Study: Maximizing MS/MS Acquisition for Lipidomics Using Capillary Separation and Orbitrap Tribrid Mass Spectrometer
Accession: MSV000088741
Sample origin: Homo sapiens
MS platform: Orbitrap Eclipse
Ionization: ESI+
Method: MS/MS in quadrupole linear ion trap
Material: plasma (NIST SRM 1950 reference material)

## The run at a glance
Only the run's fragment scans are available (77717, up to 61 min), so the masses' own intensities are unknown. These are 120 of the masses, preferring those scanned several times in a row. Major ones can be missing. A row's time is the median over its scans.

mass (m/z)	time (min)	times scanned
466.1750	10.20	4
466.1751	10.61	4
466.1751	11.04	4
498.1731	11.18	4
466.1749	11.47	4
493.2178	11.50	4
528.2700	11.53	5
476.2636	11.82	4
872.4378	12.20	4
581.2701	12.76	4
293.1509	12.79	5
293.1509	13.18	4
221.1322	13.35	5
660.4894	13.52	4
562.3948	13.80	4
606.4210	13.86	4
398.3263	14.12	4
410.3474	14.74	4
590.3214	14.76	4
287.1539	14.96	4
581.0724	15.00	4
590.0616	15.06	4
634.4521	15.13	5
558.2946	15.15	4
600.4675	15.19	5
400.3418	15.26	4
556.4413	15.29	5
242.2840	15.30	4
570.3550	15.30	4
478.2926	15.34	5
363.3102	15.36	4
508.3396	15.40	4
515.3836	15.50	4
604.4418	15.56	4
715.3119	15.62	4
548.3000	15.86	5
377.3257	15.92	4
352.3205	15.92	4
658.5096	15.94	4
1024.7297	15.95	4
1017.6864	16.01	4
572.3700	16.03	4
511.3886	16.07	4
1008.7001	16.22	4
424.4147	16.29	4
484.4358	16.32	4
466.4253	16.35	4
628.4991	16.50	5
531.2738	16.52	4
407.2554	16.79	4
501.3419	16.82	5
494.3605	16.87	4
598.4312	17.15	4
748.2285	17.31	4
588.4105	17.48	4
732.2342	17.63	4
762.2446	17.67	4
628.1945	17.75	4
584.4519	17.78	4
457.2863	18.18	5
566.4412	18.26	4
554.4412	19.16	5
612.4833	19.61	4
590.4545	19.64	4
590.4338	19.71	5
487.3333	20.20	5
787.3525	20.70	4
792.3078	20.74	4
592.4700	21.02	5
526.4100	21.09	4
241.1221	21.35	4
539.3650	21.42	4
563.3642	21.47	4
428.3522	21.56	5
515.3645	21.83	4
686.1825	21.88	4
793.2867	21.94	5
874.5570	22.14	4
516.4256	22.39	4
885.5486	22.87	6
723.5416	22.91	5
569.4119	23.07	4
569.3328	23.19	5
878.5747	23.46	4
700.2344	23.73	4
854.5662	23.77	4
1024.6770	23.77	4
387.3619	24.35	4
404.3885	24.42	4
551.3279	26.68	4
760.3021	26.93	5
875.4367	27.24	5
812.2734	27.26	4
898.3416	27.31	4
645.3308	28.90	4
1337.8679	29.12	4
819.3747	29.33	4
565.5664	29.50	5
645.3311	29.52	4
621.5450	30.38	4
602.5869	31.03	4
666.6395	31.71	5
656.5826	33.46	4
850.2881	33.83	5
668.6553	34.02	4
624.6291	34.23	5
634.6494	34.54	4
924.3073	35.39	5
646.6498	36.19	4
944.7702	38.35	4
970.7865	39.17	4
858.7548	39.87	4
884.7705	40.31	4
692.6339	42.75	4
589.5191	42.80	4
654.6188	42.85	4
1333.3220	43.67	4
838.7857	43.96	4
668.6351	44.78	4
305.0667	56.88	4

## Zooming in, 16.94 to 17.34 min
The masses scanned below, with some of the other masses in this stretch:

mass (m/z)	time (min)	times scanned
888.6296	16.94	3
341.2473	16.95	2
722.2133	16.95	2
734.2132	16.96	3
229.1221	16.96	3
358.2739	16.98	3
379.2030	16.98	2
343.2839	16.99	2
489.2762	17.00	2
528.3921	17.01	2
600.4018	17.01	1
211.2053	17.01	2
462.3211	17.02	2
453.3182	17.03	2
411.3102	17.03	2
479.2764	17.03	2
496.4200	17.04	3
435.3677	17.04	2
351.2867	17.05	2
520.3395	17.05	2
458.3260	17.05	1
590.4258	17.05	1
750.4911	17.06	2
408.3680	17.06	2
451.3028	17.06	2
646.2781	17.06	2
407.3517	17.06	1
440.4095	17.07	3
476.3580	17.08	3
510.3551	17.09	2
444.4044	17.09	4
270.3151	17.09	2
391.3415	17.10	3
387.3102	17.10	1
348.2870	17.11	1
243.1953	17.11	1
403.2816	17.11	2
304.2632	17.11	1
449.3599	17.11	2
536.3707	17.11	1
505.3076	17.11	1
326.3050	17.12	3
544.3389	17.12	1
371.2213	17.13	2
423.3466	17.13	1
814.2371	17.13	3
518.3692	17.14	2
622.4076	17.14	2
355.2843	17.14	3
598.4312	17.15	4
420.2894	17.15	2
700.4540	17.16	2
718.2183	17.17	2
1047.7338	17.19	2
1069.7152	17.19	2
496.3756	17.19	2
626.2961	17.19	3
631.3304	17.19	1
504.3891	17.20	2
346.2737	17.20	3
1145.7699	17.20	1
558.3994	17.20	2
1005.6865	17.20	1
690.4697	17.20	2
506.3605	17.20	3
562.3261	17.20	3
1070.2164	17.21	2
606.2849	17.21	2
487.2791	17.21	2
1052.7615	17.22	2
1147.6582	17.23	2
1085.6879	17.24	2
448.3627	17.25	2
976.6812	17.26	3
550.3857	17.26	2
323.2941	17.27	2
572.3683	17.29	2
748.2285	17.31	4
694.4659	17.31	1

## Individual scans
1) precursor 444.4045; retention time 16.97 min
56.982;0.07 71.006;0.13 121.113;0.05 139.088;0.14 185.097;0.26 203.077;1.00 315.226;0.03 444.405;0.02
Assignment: Ion formula probably C26H54NO4+. A better scan would help confirm this. Some main peaks are unassigned, so the spectrum may be mixed.

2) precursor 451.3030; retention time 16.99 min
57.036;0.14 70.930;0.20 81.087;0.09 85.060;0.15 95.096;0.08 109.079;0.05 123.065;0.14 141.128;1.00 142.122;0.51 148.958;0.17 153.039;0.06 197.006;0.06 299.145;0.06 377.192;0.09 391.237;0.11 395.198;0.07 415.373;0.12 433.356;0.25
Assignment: Ion formula probably C24H44NaO6+. A better scan would help confirm this.

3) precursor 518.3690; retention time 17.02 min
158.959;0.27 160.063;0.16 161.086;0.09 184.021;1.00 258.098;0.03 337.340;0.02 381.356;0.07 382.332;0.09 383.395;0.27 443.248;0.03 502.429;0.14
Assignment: C27H52NO8+; most likely C27H48O8 as [M+NH4]+. No structure assigned. This ion alone may not settle the call.

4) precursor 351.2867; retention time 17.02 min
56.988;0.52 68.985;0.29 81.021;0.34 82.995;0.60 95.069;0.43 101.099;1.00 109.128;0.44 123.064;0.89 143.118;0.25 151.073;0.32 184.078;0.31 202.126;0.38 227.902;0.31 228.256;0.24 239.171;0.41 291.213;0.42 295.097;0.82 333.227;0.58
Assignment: No annotation.

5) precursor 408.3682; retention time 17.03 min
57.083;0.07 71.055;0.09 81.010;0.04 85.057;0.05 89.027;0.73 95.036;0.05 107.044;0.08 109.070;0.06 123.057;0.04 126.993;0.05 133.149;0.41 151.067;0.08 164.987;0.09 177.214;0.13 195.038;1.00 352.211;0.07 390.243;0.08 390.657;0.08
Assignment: The ion is C22H50NO5+. A better scan would help confirm this. Some main peaks are unassigned, so the spectrum may be mixed.

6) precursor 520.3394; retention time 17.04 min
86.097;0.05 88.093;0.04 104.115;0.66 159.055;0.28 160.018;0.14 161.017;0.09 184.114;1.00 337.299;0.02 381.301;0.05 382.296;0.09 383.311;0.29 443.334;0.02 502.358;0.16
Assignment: Ion formula probably C26H51NO7P+. A better scan would help confirm this. Some main peaks are unassigned, so the spectrum may be mixed.

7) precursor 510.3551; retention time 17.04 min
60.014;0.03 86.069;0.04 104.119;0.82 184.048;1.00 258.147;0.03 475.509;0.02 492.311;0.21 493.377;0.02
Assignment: Ion formula probably C25H53NO7P+.

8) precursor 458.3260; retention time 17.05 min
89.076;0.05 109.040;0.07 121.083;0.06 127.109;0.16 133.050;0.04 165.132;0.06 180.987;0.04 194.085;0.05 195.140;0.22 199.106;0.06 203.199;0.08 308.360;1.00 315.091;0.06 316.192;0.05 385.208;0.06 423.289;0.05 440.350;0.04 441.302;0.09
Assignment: Ion formula probably C28H44NO4+. Some main peaks are unassigned, so the spectrum may be mixed.

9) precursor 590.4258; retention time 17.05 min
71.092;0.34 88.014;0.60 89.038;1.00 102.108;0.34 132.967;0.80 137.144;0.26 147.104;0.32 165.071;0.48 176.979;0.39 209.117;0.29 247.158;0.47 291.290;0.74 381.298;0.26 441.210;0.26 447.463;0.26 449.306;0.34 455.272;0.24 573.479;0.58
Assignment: Not annotated.

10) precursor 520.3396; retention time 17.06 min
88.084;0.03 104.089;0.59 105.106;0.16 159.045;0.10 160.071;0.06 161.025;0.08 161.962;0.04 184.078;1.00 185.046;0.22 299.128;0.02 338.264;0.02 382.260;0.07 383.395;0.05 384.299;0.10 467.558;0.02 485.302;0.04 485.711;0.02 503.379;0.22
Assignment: Ion formula probably C26H51NO7P+. Some main peaks are unassigned, so the spectrum may be mixed.

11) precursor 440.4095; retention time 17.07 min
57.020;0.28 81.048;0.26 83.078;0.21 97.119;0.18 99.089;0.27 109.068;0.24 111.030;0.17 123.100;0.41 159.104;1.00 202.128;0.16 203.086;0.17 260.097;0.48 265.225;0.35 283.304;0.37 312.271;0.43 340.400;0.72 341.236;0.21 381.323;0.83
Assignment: Ion formula probably C27H54NO3+. Some main peaks are unassigned, so the spectrum may be mixed.

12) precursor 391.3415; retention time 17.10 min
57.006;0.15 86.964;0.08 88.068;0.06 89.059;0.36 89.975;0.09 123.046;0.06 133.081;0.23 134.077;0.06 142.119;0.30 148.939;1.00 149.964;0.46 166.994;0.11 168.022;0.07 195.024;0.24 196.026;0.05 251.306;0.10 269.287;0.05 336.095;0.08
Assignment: Ion formula probably C22H47O5+. A better scan would help confirm this. Some main peaks are unassigned, so the spectrum may be mixed.

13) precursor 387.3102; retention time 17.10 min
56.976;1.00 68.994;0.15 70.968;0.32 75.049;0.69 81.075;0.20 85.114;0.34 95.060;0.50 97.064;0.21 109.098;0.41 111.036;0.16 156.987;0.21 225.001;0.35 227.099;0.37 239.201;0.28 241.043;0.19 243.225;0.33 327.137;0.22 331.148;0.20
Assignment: Unassigned.

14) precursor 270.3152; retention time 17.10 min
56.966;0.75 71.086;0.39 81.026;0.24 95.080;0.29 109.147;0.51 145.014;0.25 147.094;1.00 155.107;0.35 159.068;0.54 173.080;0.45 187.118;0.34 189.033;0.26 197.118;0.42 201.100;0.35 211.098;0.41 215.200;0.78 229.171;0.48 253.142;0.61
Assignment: Ion formula probably C18H40N+. Some main peaks are unassigned, so the spectrum may be mixed.

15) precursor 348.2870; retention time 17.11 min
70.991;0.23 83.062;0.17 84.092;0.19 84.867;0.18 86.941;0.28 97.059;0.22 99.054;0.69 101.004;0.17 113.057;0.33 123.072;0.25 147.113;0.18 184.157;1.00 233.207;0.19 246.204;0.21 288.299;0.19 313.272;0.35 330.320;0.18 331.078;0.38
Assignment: Ion formula probably C20H39NNaO2+. This ion alone may not settle the call.

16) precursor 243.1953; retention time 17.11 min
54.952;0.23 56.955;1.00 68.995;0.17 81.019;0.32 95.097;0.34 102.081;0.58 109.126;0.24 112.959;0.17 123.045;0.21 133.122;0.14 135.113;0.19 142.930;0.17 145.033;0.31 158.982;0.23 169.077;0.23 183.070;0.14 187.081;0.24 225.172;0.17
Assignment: Unknown.

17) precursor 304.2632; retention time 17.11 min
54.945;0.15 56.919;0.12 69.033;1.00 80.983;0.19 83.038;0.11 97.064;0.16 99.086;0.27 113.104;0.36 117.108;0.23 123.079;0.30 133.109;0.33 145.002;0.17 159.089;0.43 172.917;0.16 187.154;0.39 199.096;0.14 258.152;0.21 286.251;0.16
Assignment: Ion formula probably C20H34NO+. Some main peaks are unassigned, so the spectrum may be mixed.

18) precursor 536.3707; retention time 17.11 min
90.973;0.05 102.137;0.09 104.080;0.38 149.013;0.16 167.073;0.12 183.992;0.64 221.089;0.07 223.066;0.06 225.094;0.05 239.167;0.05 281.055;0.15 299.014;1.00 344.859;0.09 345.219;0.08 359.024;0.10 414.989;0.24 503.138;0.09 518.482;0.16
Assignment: Ion formula probably C27H55NO7P+. Some main peaks are unassigned, so the spectrum may be mixed.

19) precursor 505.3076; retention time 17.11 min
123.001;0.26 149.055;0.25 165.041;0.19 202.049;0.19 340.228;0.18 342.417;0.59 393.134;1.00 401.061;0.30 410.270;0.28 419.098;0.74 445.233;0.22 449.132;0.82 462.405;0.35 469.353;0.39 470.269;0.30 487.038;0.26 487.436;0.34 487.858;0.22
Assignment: Mass differences fit H2O + NH3 to 470.269.

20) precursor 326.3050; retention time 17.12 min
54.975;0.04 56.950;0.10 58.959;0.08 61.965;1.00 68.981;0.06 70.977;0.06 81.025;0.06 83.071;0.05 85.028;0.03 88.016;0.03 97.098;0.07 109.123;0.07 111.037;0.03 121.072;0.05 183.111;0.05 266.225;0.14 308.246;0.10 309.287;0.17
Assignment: Ion formula probably C20H40NO2+. Some main peaks are unassigned, so the spectrum may be mixed.

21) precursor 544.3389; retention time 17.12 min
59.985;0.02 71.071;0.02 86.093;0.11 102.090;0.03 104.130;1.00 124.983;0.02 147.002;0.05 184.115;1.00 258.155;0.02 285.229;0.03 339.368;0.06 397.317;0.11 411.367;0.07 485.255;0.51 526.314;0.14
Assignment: Ion formula probably C28H51NO7P+. A better scan would help confirm this. Some main peaks are unassigned, so the spectrum may be mixed.

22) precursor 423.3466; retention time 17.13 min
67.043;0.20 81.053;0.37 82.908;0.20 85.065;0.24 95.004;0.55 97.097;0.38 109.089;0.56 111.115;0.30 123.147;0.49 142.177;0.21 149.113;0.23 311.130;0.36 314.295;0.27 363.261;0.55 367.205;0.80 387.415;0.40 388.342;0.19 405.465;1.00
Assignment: No annotation.

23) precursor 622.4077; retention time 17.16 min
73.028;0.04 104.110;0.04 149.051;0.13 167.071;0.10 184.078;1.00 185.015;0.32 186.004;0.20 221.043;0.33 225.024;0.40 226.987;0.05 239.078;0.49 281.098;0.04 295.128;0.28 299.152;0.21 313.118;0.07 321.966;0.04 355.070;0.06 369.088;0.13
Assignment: Ion formula probably C31H61NO9P+.

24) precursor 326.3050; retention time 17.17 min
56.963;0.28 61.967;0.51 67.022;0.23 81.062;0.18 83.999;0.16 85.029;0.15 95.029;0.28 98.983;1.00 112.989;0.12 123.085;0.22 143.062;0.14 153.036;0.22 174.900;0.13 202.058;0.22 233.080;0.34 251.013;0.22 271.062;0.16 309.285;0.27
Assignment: Ion formula probably C20H40NO2+. Some main peaks are unassigned, so the spectrum may be mixed.

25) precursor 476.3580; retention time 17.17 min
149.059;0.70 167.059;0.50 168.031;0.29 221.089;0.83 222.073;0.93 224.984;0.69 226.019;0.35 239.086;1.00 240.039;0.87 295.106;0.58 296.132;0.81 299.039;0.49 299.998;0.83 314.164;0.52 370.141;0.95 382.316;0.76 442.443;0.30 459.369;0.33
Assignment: Likely siloxane background ion. A better scan would help confirm this.

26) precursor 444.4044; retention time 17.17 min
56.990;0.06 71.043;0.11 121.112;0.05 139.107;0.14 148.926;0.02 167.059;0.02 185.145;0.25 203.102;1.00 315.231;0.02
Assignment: The ion is C26H54NO4+. A better scan would help confirm this. Some main peaks are unassigned, so the spectrum may be mixed.

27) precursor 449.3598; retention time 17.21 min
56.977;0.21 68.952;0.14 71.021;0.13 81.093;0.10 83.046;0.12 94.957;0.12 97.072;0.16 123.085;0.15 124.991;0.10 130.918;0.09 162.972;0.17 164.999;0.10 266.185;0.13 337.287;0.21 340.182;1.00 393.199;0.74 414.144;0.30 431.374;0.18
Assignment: Ion formula probably C26H50NaO4+. This ion alone may not settle the call.

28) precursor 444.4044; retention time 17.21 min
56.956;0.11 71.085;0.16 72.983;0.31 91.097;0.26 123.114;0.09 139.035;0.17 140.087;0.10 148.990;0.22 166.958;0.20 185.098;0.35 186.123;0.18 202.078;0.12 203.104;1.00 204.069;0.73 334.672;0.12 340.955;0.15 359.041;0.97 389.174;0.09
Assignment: The ion is C26H54NO4+. A better scan would help confirm this. Some main peaks are unassigned, so the spectrum may be mixed.

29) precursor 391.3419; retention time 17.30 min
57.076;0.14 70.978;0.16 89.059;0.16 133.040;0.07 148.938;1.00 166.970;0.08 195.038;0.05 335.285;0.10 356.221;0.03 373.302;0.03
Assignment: Ion formula probably C22H47O5+. A better scan would help confirm this. Some main peaks are unassigned, so the spectrum may be mixed.

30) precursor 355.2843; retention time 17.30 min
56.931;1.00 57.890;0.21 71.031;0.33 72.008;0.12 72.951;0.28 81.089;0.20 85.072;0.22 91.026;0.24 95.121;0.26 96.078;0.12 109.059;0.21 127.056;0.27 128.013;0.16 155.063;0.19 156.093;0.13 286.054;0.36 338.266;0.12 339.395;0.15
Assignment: The ion is C21H39O4+. A better scan would help confirm this. Some main peaks are unassigned, so the spectrum may be mixed.

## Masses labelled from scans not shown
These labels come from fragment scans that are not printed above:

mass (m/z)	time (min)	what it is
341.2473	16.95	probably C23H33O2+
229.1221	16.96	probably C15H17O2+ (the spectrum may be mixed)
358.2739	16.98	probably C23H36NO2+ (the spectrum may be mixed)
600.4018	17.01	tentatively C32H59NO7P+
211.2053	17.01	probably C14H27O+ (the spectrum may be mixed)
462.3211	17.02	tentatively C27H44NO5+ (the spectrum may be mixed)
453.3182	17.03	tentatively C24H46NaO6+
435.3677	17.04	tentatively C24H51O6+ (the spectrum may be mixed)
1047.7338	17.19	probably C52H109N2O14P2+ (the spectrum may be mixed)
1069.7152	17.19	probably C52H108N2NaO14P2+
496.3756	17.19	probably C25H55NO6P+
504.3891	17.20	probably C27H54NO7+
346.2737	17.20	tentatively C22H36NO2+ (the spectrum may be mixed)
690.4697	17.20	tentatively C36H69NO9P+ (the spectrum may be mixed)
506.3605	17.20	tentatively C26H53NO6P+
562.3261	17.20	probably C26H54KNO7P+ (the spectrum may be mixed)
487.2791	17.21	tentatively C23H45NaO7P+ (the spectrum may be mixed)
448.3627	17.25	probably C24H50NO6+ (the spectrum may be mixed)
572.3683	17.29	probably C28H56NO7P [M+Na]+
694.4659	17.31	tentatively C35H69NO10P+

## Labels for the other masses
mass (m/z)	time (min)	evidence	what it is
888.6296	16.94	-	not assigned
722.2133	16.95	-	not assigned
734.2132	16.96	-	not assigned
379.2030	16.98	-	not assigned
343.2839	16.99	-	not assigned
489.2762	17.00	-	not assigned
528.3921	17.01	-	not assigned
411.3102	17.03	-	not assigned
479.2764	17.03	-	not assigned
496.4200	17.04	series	probably an ethoxylated polymer, in a series with steps of C2H4O
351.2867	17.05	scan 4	not assigned
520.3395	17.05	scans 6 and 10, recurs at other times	tentatively C26H51NO7P+ (the spectrum may be mixed) (perhaps background, or a peak's tail)
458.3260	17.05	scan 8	tentatively C28H44NO4+ (the spectrum may be mixed)
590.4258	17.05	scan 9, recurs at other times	not assigned (perhaps background, or a peak's tail)
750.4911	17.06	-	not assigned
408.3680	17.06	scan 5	probably C22H50NO5+ (the spectrum may be mixed)
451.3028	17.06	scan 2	tentatively C24H44NaO6+
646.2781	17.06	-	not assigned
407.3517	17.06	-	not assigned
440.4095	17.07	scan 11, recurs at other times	tentatively C27H54NO3+ (the spectrum may be mixed) (perhaps background, or a peak's tail)
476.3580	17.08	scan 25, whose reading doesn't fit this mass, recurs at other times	not assigned (perhaps background, or a peak's tail)
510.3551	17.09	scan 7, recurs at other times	tentatively C25H53NO7P+ (perhaps background, or a peak's tail)
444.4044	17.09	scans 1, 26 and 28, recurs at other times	tentatively C26H54NO4+ (the spectrum may be mixed) (perhaps background, or a peak's tail)
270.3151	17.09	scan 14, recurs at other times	tentatively C18H40N+ (the spectrum may be mixed) (perhaps background, or a peak's tail)
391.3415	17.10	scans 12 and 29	tentatively C22H47O5+ (the spectrum may be mixed)
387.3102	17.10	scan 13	not assigned
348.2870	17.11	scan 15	tentatively C20H39NNaO2+
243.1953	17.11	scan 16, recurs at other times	not assigned (perhaps background, or a peak's tail)
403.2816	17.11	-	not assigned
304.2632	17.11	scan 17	tentatively C20H34NO+ (the spectrum may be mixed)
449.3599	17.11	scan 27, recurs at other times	tentatively C26H50NaO4+ (perhaps background, or a peak's tail)
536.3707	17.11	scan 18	tentatively C27H55NO7P+ (the spectrum may be mixed)
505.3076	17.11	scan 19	not assigned
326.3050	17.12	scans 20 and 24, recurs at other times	tentatively C20H40NO2+ (the spectrum may be mixed) (perhaps background, or a peak's tail)
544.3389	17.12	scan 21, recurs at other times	tentatively C28H51NO7P+ (the spectrum may be mixed) (perhaps background, or a peak's tail)
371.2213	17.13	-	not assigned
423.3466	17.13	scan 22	not assigned
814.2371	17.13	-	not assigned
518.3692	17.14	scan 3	probably C27H48O8 [M+NH4]+
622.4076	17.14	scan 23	tentatively C31H61NO9P+
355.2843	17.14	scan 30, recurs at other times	probably C21H39O4+ (the spectrum may be mixed) (perhaps background, or a peak's tail)
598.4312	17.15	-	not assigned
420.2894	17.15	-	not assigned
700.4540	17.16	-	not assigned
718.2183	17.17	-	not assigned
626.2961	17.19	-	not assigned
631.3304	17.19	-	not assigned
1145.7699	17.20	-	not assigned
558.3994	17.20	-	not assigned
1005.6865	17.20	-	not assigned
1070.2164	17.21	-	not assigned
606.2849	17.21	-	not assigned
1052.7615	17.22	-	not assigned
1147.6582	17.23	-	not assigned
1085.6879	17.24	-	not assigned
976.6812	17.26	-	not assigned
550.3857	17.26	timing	probably [M+H]+ of the molecule that gives 572.3683 (C28H56NO7P)
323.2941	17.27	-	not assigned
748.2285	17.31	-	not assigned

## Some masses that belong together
- At 17.29 min, 2 masses probably come from one molecule, C28H56NO7P: 572.3683 [M+Na]+ and 550.3857 [M+H]+.